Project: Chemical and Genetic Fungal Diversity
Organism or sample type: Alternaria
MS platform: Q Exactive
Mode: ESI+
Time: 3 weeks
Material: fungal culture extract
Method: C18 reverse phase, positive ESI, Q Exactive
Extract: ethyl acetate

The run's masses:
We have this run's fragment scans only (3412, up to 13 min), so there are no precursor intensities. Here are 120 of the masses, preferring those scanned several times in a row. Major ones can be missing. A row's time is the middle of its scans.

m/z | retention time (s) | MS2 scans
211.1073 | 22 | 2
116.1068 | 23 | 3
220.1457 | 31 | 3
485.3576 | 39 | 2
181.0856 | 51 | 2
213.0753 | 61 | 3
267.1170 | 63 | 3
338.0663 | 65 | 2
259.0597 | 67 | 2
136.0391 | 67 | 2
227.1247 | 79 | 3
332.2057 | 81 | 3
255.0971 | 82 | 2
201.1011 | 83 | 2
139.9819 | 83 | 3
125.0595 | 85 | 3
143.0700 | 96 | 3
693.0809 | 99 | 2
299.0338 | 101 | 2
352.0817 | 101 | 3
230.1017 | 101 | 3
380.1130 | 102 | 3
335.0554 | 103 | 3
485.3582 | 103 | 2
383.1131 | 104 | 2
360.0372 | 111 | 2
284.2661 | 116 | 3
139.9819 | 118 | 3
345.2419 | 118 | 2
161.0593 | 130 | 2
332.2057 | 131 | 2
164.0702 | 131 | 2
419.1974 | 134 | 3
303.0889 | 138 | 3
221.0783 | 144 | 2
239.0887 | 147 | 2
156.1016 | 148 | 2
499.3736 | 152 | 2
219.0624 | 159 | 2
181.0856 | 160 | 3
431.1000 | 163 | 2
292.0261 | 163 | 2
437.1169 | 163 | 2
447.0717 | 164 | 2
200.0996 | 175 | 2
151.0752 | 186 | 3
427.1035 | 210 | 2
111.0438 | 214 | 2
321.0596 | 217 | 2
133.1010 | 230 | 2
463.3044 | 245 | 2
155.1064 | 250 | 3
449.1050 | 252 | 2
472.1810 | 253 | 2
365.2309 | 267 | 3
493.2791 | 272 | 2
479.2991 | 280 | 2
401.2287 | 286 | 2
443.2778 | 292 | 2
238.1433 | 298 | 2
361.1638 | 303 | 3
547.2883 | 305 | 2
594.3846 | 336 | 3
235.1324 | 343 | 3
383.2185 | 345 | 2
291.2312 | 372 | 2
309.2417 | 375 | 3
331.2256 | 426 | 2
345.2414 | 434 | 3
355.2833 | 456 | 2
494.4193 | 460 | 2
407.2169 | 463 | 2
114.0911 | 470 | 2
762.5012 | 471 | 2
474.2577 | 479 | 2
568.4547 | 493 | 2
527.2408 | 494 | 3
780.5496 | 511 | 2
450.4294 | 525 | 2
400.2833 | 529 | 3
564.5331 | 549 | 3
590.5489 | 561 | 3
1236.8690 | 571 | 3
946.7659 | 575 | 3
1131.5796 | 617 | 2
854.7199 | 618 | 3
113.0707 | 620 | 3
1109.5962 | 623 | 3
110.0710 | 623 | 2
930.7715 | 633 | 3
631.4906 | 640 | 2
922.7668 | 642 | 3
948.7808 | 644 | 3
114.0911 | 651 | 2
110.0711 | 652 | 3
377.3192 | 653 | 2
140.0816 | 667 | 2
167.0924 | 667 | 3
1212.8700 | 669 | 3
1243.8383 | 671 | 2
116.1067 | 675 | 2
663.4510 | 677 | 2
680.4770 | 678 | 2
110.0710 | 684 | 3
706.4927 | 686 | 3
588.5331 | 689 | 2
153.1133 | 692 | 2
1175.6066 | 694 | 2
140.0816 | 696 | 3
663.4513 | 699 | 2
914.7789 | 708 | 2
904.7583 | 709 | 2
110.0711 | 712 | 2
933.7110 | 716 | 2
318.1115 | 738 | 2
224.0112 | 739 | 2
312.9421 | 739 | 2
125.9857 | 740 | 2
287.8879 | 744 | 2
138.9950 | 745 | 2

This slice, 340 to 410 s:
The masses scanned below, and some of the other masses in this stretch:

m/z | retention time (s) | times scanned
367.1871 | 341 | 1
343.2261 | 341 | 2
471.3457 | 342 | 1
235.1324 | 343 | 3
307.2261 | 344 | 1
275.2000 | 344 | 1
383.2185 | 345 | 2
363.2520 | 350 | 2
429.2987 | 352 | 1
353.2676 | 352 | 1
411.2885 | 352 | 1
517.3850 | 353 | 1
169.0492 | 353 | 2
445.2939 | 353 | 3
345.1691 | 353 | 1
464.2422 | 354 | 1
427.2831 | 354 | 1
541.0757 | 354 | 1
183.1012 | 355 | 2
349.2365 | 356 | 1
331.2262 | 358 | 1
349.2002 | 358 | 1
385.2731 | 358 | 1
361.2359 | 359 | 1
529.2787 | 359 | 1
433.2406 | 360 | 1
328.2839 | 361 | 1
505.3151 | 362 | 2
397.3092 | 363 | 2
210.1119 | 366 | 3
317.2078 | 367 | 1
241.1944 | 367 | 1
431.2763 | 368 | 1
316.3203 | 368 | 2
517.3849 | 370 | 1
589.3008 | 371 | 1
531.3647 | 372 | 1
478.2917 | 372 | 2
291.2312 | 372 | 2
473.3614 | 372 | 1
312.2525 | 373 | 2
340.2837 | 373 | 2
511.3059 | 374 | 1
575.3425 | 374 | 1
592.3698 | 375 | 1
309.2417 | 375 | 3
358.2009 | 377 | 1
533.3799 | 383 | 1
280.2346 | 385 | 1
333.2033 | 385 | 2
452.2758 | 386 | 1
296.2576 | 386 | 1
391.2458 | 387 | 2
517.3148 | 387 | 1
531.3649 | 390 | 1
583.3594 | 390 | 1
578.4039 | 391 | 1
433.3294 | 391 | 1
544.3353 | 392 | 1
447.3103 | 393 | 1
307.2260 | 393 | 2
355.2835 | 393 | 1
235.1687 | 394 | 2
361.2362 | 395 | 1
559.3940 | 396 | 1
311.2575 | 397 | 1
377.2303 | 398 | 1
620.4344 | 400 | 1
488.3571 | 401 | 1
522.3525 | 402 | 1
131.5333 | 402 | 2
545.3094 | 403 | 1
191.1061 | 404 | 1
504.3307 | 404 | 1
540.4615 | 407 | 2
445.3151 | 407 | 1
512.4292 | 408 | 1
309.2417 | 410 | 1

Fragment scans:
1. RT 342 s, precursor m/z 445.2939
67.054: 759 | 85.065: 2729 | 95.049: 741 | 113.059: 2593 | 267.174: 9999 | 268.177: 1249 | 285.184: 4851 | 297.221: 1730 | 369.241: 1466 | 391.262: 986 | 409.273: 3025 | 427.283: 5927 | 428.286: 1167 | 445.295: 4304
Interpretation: Composition C27H41O5+; not identified further.
Assigned peaks:
67.054 C5H7+
85.065 C5H9O+
95.049 C6H7O+
113.059 C6H9O2+
267.174 C19H23O+ (loss of C8H18O4)
285.184 C19H25O2+ (loss of C8H16O3)
297.221 C21H29O+ (loss of C6H12O4)
369.241 C24H33O3+ (loss of C3H8O2)
391.262 C27H35O2+ (loss of 3 H2O)
409.273 C27H37O3+ (loss of 2 H2O)
427.283 C27H39O4+ (loss of H2O)
445.295 C27H41O5+ precursor

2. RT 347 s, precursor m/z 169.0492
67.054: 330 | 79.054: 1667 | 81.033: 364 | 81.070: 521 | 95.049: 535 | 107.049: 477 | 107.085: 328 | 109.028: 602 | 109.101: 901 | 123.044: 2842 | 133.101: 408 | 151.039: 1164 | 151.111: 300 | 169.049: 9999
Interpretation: C8H9O4+; most likely C8H8O4 as [M+H]+. No structure assigned.
Structure candidates for C8H8O4 [M+H]+, most likely first:
Norcantharidin, O=C1OC(=O)C2C3CCC(O3)C12, p=0.06
5,7,9-trioxatricyclo[6.3.0.02,6]undec-10-en-4-one, O=C1CC2C(O1)OC1OC=CC12, p=0.04
other, p=0.90
Assigned peaks:
67.054 C5H7+ (loss of C3H2O4)
79.054 C6H7+ (loss of C2H2O4)
81.033 C5H5O+ (loss of C3H4O3)
81.070 C6H9+ (loss of C2O4)
95.049 C6H7O+ (loss of C2H2O3)
107.049 C7H7O+ (loss of CH2O3)
109.028 C6H5O2+ (loss of C2H4O2)
123.044 C7H7O2+ (loss of CH2O2)
151.039 C8H7O3+ (loss of H2O)
169.049 C8H9O4+ precursor

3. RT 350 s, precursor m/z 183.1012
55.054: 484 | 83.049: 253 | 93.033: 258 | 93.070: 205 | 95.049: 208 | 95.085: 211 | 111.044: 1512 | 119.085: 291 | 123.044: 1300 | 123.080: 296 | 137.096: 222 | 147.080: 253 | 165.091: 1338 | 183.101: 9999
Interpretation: Composition C10H15O3+; not identified further.
Assigned peaks:
55.054 C4H7+ (loss of C6H8O3)
83.049 C5H7O+ (loss of C5H8O2)
93.033 C6H5O+ (loss of C4H10O2)
93.070 C7H9+ (loss of C3H6O3)
95.049 C6H7O+ (loss of C4H8O2)
95.085 C7H11+ (loss of C3H4O3)
111.044 C6H7O2+ (loss of C4H8O)
119.085 C9H11+ (loss of CH2O2 + H2O)
123.044 C7H7O2+ (loss of C3H8O)
123.080 C8H11O+ (loss of C2H4O2)
137.096 C9H13O+ (loss of CH2O2)
147.080 C10H11O+ (loss of 2 H2O)
165.091 C10H13O2+ (loss of H2O)
183.101 C10H15O3+ precursor

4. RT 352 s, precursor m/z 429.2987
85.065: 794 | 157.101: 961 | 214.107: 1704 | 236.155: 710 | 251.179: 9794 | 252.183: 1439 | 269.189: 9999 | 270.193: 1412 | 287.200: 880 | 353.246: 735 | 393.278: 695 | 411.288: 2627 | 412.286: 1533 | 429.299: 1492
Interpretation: Composition C27H41O4+; not identified further. Likely class: Steroids and steroid derivatives.
Assigned peaks:
85.065 C5H9O+
157.101 C12H13+
251.179 C19H23+ (loss of C8H18O4)
269.189 C19H25O+ (loss of C8H16O3)
287.200 C19H27O2+ (loss of C8H14O2)
353.246 C24H33O2+ (loss of C3H8O2)
393.278 C27H37O2+ (loss of 2 H2O)
411.288 C27H39O3+ (loss of H2O)
429.299 C27H41O4+ precursor

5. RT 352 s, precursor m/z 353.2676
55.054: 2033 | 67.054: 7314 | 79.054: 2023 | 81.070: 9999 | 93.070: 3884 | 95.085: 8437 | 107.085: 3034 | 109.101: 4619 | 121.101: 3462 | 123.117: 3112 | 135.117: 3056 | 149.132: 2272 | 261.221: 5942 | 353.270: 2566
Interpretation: Lipid MG 18:3 (C21H36O4, [M+H]+); chains and positions are not fixed.
Assigned peaks:
55.054 C4H7+
67.054 C5H7+
79.054 C6H7+
81.070 C6H9+
93.070 C7H9+
95.085 C7H11+
107.085 C8H11+
109.101 C8H13+
123.117 C9H15+
135.117 C10H15+
149.132 C11H17+
261.221 C18H29O+ (loss of C3H8O3)
353.270 C21H37O4+ precursor

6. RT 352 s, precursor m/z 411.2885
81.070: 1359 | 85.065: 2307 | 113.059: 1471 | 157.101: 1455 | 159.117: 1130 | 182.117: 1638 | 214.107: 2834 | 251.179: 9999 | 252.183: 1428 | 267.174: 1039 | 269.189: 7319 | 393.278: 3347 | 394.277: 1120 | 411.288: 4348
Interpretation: Tentative composition C27H39O3+.
Assigned peaks:
81.070 C6H9+
85.065 C5H9O+
113.059 C6H9O2+
157.101 C12H13+
159.117 C12H15+
251.179 C19H23+ (loss of C8H16O3)
267.174 C19H23O+ (loss of C8H16O2)
269.189 C19H25O+ (loss of C8H14O2)
393.278 C27H37O2+ (loss of H2O)
411.288 C27H39O3+ precursor

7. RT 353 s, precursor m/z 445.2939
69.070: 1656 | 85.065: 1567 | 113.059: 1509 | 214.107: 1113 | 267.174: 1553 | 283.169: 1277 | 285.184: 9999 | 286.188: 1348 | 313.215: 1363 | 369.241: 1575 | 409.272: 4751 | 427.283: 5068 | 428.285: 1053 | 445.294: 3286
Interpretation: Composition C27H41O5+; not identified further. Likely class: Steroids and steroid derivatives.
Assigned peaks:
69.070 C5H9+
85.065 C5H9O+
113.059 C6H9O2+
267.174 C19H23O+ (loss of C8H18O4)
283.169 C19H23O2+ (loss of C8H18O3)
285.184 C19H25O2+ (loss of C8H16O3)
313.215 C21H29O2+ (loss of C6H12O3)
369.241 C24H33O3+ (loss of C3H8O2)
409.272 C27H37O3+ (loss of 2 H2O)
427.283 C27H39O4+ (loss of H2O)
445.294 C27H41O5+ precursor

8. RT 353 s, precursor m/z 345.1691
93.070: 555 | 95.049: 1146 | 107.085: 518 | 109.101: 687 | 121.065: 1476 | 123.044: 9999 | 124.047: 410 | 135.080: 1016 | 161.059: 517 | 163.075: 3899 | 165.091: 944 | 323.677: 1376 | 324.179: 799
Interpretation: Composition C20H25O5+; not identified further.
Assigned peaks:
93.070 C7H9+
95.049 C6H7O+
107.085 C8H11+
109.101 C8H13+
121.065 C8H9O+
123.044 C7H7O2+
135.080 C9H11O+
161.059 C10H9O2+ (loss of C10H16O3)
163.075 C10H11O2+ (loss of C10H14O3)
165.091 C10H13O2+ (loss of C10H12O3)

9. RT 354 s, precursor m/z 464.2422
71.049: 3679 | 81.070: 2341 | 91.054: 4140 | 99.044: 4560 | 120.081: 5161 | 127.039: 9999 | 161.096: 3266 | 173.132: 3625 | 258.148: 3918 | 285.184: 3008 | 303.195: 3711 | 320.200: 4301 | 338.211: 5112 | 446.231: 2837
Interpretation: Composition C28H34NO5+; not identified further.
Assigned peaks:
71.049 C4H7O+
81.070 C6H9+
91.054 C7H7+
99.044 C5H7O2+
120.081 C8H10N+
127.039 C6H7O3+
161.096 C11H13O+
173.132 C13H17+
258.148 C16H20NO2+
285.184 C19H25O2+ (loss of C9H9NO3)
303.195 C19H27O3+ (loss of C9H7NO2)
320.200 C22H26NO+ (loss of C6H8O4)
338.211 C22H28NO2+ (loss of C6H6O3)
446.231 C28H32NO4+ (loss of H2O)

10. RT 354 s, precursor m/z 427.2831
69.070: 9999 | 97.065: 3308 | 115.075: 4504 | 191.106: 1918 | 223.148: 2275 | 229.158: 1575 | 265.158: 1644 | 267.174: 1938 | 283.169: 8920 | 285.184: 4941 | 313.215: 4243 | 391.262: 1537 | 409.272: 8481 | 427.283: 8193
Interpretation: Composition C27H39O4+; not identified further.
Assigned peaks:
69.070 C5H9+
97.065 C6H9O+
115.075 C6H11O2+
191.106 C12H15O2+
223.148 C17H19+
229.158 C16H21O+ (loss of C11H18O3)
265.158 C19H21O+ (loss of C8H18O3)
267.174 C19H23O+ (loss of C8H16O3)
283.169 C19H23O2+ (loss of C8H16O2)
285.184 C19H25O2+ (loss of C8H14O2)
313.215 C21H29O2+ (loss of C6H10O2)
391.262 C27H35O2+ (loss of 2 H2O)
409.272 C27H37O3+ (loss of H2O)
427.283 C27H39O4+ precursor

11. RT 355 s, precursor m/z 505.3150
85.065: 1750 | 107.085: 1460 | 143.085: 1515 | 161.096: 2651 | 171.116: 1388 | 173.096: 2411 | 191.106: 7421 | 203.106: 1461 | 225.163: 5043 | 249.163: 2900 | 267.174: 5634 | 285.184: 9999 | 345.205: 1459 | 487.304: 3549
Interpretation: C29H45O7+; most likely C29H44O7 as [M+H]+. No structure assigned.
Assigned peaks:
85.065 C5H9O+
107.085 C8H11+
143.085 C11H11+
161.096 C11H13O+
171.116 C13H15+
173.096 C12H13O+
191.106 C12H15O2+
203.106 C13H15O2+
225.163 C17H21+
249.163 C19H21+
267.174 C19H23O+
285.184 C19H25O2+
345.205 C21H29O4+ (loss of C8H16O3)
487.304 C29H43O6+ (loss of H2O)

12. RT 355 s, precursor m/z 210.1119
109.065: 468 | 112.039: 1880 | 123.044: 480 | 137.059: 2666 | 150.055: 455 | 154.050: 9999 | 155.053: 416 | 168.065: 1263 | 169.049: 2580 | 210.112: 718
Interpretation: C11H16NO3+; most likely C11H15NO3 as [M+H]+. No structure assigned.
Assigned peaks:
109.065 C7H9O+ (loss of C4H7NO2)
112.039 C5H6NO2+ (loss of C6H10O)
123.044 C7H7O2+ (loss of C4H9NO)
137.059 C8H9O2+ (loss of C3H7NO)
150.055 C8H8NO2+ (loss of C3H8O)
154.050 C7H8NO3+ (loss of C4H8)
168.065 C8H10NO3+ (loss of C3H6)
210.112 C11H16NO3+ precursor

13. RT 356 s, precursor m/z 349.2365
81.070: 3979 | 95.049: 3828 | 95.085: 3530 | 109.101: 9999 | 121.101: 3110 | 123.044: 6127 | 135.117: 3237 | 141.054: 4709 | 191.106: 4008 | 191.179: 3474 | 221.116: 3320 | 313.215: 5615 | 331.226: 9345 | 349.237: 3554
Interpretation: Composition C21H33O4+; not identified further. Likely class: Prenol lipids.
Assigned peaks:
81.070 C6H9+
95.049 C6H7O+
95.085 C7H11+
109.101 C8H13+
123.044 C7H7O2+
135.117 C10H15+
141.054 C7H9O3+
191.106 C12H15O2+ (loss of C9H18O2)
191.179 C14H23+ (loss of C7H10O4)
221.116 C13H17O3+ (loss of C8H16O)
313.215 C21H29O2+ (loss of 2 H2O)
331.226 C21H31O3+ (loss of H2O)
349.237 C21H33O4+ precursor

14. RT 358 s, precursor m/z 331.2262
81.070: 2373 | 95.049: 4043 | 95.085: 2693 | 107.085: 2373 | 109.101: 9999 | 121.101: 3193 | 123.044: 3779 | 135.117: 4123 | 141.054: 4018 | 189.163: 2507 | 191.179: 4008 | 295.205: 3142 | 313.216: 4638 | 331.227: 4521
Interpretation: Composition C21H31O3+; not identified further. Likely class: Prenol lipids.
Assigned peaks:
81.070 C6H9+
95.049 C6H7O+
95.085 C7H11+
107.085 C8H11+
109.101 C8H13+
123.044 C7H7O2+
135.117 C10H15+ (loss of C11H16O3)
141.054 C7H9O3+ (loss of C14H22)
189.163 C14H21+ (loss of C7H10O3)
191.179 C14H23+ (loss of C7H8O3)
295.205 C21H27O+ (loss of 2 H2O)
313.216 C21H29O2+ (loss of H2O)
331.227 C21H31O3+ precursor

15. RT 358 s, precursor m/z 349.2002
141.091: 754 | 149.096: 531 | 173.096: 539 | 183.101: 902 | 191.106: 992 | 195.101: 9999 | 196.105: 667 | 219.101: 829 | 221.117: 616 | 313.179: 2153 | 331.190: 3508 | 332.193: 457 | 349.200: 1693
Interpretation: Composition C20H29O5+; not identified further.
Assigned peaks:
141.091 C8H13O2+
149.096 C10H13O+
173.096 C12H13O+ (loss of C8H16O4)
183.101 C10H15O3+ (loss of C10H14O2)
191.106 C12H15O2+ (loss of C8H14O3)
195.101 C11H15O3+ (loss of C9H14O2)
219.101 C13H15O3+ (loss of C7H14O2)
221.117 C13H17O3+ (loss of C7H12O2)
313.179 C20H25O3+ (loss of 2 H2O)
331.190 C20H27O4+ (loss of H2O)
349.200 C20H29O5+ precursor

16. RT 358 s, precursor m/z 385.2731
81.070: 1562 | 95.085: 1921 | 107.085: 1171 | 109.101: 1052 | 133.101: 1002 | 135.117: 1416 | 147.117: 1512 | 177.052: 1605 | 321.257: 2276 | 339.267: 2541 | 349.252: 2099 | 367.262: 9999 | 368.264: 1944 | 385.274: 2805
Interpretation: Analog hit: Methyl Deoxycholate | COC(=O)CCC(C)C1CCC2C3CCC4CC(O)CCC4(C)C3CC(O)C12C | [M+H-H2O]+ | delta -4.0313 | -H4. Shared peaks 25, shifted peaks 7. Ion formula C25H37O3+. The formula is firmer than the structure.
Assigned peaks:
81.070 C6H9+
95.085 C7H11+
107.085 C8H11+
109.101 C8H13+
133.101 C10H13+
135.117 C10H15+
147.117 C11H15+
321.257 C24H33+ (loss of CH2O2 + H2O)
339.267 C24H35O+ (loss of CH2O2)
367.262 C25H35O2+ (loss of H2O)
385.274 C25H37O3+ precursor

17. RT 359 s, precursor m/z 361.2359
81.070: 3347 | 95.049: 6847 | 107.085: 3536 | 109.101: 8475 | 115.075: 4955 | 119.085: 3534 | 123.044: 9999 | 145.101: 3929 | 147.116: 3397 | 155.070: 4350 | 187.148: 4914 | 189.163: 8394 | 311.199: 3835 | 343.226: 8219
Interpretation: Composition C22H33O4+; not identified further. Likely class: Prenol lipids.
Assigned peaks:
81.070 C6H9+
95.049 C6H7O+
107.085 C8H11+
109.101 C8H13+
115.075 C6H11O2+
119.085 C9H11+
123.044 C7H7O2+
145.101 C11H13+
147.116 C11H15+
155.070 C8H11O3+
187.148 C14H19+ (loss of C8H14O4)
189.163 C14H21+ (loss of C8H12O4)
311.199 C21H27O2+
343.226 C22H31O3+ (loss of H2O)

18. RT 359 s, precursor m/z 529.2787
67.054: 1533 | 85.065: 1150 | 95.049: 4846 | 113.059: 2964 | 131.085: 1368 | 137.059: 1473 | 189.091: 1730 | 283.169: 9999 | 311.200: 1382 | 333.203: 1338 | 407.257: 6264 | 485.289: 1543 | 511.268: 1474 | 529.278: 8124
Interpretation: Composition C30H41O8+; not identified further.
Assigned peaks:
67.054 C5H7+
85.065 C5H9O+
95.049 C6H7O+
113.059 C6H9O2+
131.085 C10H11+
137.059 C8H9O2+
189.091 C12H13O2+
283.169 C19H23O2+
311.200 C21H27O2+
407.257 C27H35O3+ (loss of C3H6O5)
485.289 C29H41O6+ (loss of CO2)
511.268 C30H39O7+ (loss of H2O)
529.278 C30H41O8+ precursor

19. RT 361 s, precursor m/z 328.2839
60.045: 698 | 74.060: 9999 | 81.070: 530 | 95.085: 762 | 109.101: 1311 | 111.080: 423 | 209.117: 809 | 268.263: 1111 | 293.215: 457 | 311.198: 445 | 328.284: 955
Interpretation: Composition C19H38NO3+; not identified further.
Assigned peaks:
60.045 C2H6NO+
74.060 C3H8NO+
81.070 C6H9+
95.085 C7H11+
109.101 C8H13+
111.080 C7H11O+
268.263 C17H34NO+ (loss of C2H4O2)
328.284 C19H38NO3+ precursor

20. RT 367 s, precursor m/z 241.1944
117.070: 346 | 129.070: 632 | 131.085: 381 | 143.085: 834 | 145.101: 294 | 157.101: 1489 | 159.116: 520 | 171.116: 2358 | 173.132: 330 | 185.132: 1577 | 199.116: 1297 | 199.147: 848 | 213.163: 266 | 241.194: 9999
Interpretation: Composition C18H25+; not identified further.
Structure candidates for C18H24 [M+H]+, most likely first:
octadeca-1,3,5,7,9,11,13-heptaene, C=CC=CC=CC=CC=CC=CC=CCCCC, p=0.07
other, p=0.93
Assigned peaks:
117.070 C9H9+ (loss of C9H16)
129.070 C10H9+ (loss of C8H16)
131.085 C10H11+ (loss of C8H14)
143.085 C11H11+ (loss of C7H14)
145.101 C11H13+ (loss of C7H12)
157.101 C12H13+ (loss of C6H12)
159.116 C12H15+ (loss of C6H10)
171.116 C13H15+ (loss of C5H10)
173.132 C13H17+ (loss of C5H8)
185.132 C14H17+ (loss of C4H8)
199.147 C15H19+ (loss of C3H6)
213.163 C16H21+ (loss of C2H4)
241.194 C18H25+ precursor

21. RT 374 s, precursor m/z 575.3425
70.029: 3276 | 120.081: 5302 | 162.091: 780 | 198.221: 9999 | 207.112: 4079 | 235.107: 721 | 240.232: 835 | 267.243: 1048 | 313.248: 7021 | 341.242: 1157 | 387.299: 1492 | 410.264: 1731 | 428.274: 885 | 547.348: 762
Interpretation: Composition C30H47N4O7+; not identified further. Likely class: Carboxylic acids and derivatives.
Assigned peaks:
70.029 C3H4NO+
120.081 C8H10N+
162.091 C10H12NO+
198.221 C13H28N+
207.112 C11H15N2O2+
235.107 C12H15N2O3+
240.232 C15H30NO+
267.243 C16H31N2O+
313.248 C17H33N2O3+
341.242 C18H33N2O4+
387.299 C24H39N2O2+ (loss of C6H8N2O5)
410.264 C21H36N3O5+ (loss of C9H11NO2)
428.274 C21H38N3O6+ (loss of C9H9NO)
547.348 C29H47N4O6+ (loss of CO)

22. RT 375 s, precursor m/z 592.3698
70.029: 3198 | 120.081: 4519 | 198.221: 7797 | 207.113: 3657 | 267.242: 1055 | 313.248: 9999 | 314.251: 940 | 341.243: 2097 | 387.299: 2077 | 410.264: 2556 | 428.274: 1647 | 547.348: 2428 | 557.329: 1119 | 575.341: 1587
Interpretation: C30H50N5O7+; most likely C30H46N4O7 as [M+NH4]+. No structure assigned.
Assigned peaks:
70.029 C3H4NO+
120.081 C8H10N+
198.221 C13H28N+
207.113 C11H15N2O2+
267.242 C16H31N2O+
313.248 C17H33N2O3+
341.243 C18H33N2O4+
387.299 C24H39N2O2+
410.264 C21H36N3O5+ (loss of C9H14N2O2)
428.274 C21H38N3O6+ (loss of C9H12N2O)
547.348 C29H47N4O6+ (loss of CH3NO)
575.341 C30H47N4O7+ (loss of NH3)

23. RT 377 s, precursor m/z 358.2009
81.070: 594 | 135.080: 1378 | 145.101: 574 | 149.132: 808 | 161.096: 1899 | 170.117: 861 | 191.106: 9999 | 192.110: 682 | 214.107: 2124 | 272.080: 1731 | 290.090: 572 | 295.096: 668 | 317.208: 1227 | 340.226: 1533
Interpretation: Composition C21H28NO4+; not identified further.
Assigned peaks:
81.070 C6H9+
135.080 C9H11O+
145.101 C11H13+
149.132 C11H17+
161.096 C11H13O+ (loss of C10H15NO3)
170.117 C9H16NO2+ (loss of C12H12O2)
191.106 C12H15O2+ (loss of C9H13NO2)
214.107 C10H16NO4+ (loss of C11H12)

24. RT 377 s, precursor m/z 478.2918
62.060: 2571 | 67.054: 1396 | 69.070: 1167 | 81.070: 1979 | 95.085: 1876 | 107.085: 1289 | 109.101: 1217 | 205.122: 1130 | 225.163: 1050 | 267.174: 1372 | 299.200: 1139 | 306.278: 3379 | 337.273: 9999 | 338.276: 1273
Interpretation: [M+H]+ of LPE 18:2, C23H44NO7P (rule-based lipid annotation). Double-bond position and branching are not determined.
Assigned peaks:
62.060 C2H8NO+
67.054 C5H7+
69.070 C5H9+
81.070 C6H9+
95.085 C7H11+
107.085 C8H11+
109.101 C8H13+
205.122 C13H17O2+
225.163 C17H21+
299.200 C20H27O2+
306.278 C20H36NO+ (loss of C3H9O6P)
337.273 C21H37O3+ (loss of C2H8NO4P)

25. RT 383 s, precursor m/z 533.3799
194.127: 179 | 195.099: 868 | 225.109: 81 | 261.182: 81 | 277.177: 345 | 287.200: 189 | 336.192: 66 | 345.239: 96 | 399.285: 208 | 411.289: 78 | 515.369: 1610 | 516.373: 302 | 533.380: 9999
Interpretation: C30H54NaO6+; most likely C30H54O6 as [M+Na]+. No structure assigned.
Assigned peaks:
195.099 C9H16NaO3+
225.109 C10H18NaO4+
261.182 C15H26NaO2+
277.177 C15H26NaO3+
287.200 C19H27O2+
345.239 C20H34NaO3+ (loss of C10H20O3)
399.285 C24H40NaO3+ (loss of C6H14O3)
515.369 C30H52NaO5+ (loss of H2O)
533.380 C30H54NaO6+ precursor

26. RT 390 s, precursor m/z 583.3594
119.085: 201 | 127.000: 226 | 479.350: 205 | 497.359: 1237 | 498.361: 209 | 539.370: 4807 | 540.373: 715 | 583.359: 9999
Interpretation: C33H52NaO7+; most likely C33H52O7 as [M+Na]+. No structure assigned.
Assigned peaks:
119.085 C9H11+
127.000 C3H4NaO4+
479.350 C32H47O3+
497.359 C30H50NaO4+ (loss of C3H2O3)
539.370 C32H52NaO5+ (loss of CO2)
583.359 C33H52NaO7+ precursor

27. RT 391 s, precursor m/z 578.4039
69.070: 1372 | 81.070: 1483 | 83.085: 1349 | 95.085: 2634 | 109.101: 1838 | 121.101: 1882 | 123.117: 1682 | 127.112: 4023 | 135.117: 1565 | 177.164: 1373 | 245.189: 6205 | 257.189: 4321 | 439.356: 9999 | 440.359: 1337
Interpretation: Appears at about the same time as scan 26, and the two masses fit one molecule, C33H52O7, as [M+Na]+ there and [M+NH4]+ here. So this ion is probably C33H56NO7+.
Assigned peaks:
69.070 C5H9+
81.070 C6H9+
83.085 C6H11+
95.085 C7H11+
109.101 C8H13+
123.117 C9H15+
127.112 C8H15O+
135.117 C10H15+
177.164 C13H21+
245.189 C17H25O+
257.189 C18H25O+
439.356 C30H47O2+ (loss of C3H9NO5)

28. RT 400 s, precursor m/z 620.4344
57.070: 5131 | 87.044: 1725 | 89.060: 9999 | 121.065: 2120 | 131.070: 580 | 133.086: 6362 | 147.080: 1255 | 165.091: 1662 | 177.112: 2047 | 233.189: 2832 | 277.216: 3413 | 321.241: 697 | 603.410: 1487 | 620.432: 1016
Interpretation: Composition C32H62NO10+; not identified further.
Assigned peaks:
57.070 C4H9+
87.044 C4H7O2+
89.060 C4H9O2+
121.065 C8H9O+
131.070 C6H11O3+
133.086 C6H13O3+
147.080 C10H11O+
165.091 C10H13O2+
177.112 C8H17O4+
233.189 C16H25O+
277.216 C18H29O2+
321.241 C20H33O3+
603.410 C32H59O10+ (loss of NH3)
620.432 C32H62NO10+ precursor

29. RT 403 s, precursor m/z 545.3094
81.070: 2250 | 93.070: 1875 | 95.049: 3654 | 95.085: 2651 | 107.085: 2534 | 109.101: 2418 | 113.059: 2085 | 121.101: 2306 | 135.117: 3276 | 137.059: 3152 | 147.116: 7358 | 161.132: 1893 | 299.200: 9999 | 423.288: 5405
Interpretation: Tentative composition C31H45O8+.
Assigned peaks:
81.070 C6H9+
93.070 C7H9+
95.049 C6H7O+
95.085 C7H11+
107.085 C8H11+
109.101 C8H13+
113.059 C6H9O2+
135.117 C10H15+
137.059 C8H9O2+
147.116 C11H15+
161.132 C12H17+
299.200 C20H27O2+
423.288 C28H39O3+ (loss of C3H6O5)

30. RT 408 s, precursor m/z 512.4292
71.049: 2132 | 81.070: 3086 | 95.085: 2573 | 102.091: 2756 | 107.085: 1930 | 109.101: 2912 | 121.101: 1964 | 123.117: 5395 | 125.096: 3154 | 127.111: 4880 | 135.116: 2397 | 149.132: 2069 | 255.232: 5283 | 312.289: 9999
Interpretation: Tentative composition C30H58NO5+.
Assigned peaks:
71.049 C4H7O+
81.070 C6H9+
95.085 C7H11+
107.085 C8H11+
109.101 C8H13+
123.117 C9H15+
125.096 C8H13O+
127.111 C8H15O+
135.116 C10H15+
149.132 C11H17+
255.232 C16H31O2+
312.289 C19H38NO2+

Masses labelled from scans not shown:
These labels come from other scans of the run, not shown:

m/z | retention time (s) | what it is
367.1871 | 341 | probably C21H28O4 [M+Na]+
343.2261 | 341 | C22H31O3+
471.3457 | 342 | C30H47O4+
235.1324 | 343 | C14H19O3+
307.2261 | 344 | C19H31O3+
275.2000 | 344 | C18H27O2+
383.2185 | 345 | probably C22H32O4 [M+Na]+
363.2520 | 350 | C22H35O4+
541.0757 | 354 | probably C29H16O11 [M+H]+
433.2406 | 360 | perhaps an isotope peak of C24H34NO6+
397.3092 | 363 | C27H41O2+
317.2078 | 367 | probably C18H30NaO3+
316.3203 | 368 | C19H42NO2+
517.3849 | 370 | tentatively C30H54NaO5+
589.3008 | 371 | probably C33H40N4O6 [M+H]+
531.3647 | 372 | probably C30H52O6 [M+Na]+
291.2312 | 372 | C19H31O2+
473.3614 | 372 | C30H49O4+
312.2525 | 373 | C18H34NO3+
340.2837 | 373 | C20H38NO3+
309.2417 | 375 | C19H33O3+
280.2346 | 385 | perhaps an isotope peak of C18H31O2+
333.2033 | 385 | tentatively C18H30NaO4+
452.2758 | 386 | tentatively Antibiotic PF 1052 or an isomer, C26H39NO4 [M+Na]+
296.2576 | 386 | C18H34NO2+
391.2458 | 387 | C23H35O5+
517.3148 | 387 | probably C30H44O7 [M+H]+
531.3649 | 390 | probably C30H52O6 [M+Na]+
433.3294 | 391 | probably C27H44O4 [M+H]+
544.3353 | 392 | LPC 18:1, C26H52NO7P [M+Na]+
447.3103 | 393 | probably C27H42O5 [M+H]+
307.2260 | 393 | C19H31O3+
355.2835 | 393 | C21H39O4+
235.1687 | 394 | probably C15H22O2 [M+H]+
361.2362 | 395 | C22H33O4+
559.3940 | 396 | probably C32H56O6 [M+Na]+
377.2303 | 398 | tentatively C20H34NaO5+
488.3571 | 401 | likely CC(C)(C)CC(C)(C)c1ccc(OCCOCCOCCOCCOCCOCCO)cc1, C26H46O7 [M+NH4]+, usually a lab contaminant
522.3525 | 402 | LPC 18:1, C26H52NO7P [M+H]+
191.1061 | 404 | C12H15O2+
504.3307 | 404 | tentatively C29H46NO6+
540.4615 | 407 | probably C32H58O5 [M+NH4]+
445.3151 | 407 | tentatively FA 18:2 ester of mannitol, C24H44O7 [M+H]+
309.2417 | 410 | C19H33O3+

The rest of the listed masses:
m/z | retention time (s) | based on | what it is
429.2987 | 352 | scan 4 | C27H41O4+
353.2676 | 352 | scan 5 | MG 18:3, C21H36O4 [M+H]+
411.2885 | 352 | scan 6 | tentatively C27H39O3+
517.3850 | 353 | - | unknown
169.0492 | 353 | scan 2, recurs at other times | probably C8H8O4 [M+H]+ (perhaps background, or a peak's tail)
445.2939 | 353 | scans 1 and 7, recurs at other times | C27H41O5+ (perhaps background, or a peak's tail)
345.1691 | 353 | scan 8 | C20H25O5+
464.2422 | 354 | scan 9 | C28H34NO5+
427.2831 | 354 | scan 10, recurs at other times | C27H39O4+ (perhaps background, or a peak's tail)
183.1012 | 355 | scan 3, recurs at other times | C10H15O3+ (perhaps background, or a peak's tail)
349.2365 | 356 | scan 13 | C21H33O4+
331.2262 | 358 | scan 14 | C21H31O3+
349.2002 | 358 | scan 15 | C20H29O5+
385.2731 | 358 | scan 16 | C25H37O3+
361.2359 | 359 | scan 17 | C22H33O4+
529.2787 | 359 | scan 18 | C30H41O8+
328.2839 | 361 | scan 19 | C19H38NO3+
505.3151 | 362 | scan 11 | probably C29H44O7 [M+H]+
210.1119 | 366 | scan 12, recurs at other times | probably C11H15NO3 [M+H]+ (perhaps background, or a peak's tail)
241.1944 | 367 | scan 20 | C18H25+
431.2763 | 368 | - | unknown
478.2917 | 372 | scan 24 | LPE 18:2, C23H44NO7P [M+H]+
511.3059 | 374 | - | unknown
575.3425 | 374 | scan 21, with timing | probably [M+H]+ of the molecule that gives 592.3698 (C30H46N4O7)
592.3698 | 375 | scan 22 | probably C30H46N4O7 [M+NH4]+
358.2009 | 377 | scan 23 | C21H28NO4+
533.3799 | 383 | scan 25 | probably C30H54O6 [M+Na]+
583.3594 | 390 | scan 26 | probably C33H52O7 [M+Na]+
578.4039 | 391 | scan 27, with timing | probably [M+NH4]+ of the molecule that gives 583.3594 (C33H52O7)
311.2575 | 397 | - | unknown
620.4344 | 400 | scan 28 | C32H62NO10+, in a PEG-type series, so probably a contaminant
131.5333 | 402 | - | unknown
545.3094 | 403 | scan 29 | tentatively C31H45O8+
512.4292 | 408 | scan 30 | tentatively C30H58NO5+

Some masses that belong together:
- At 375 s, 2 masses probably come from one molecule, C30H46N4O7: 592.3698 [M+NH4]+ and 575.3425 [M+H]+.
- At 390 s, 2 masses probably come from one molecule, C33H52O7: 583.3594 [M+Na]+ and 578.4039 [M+NH4]+.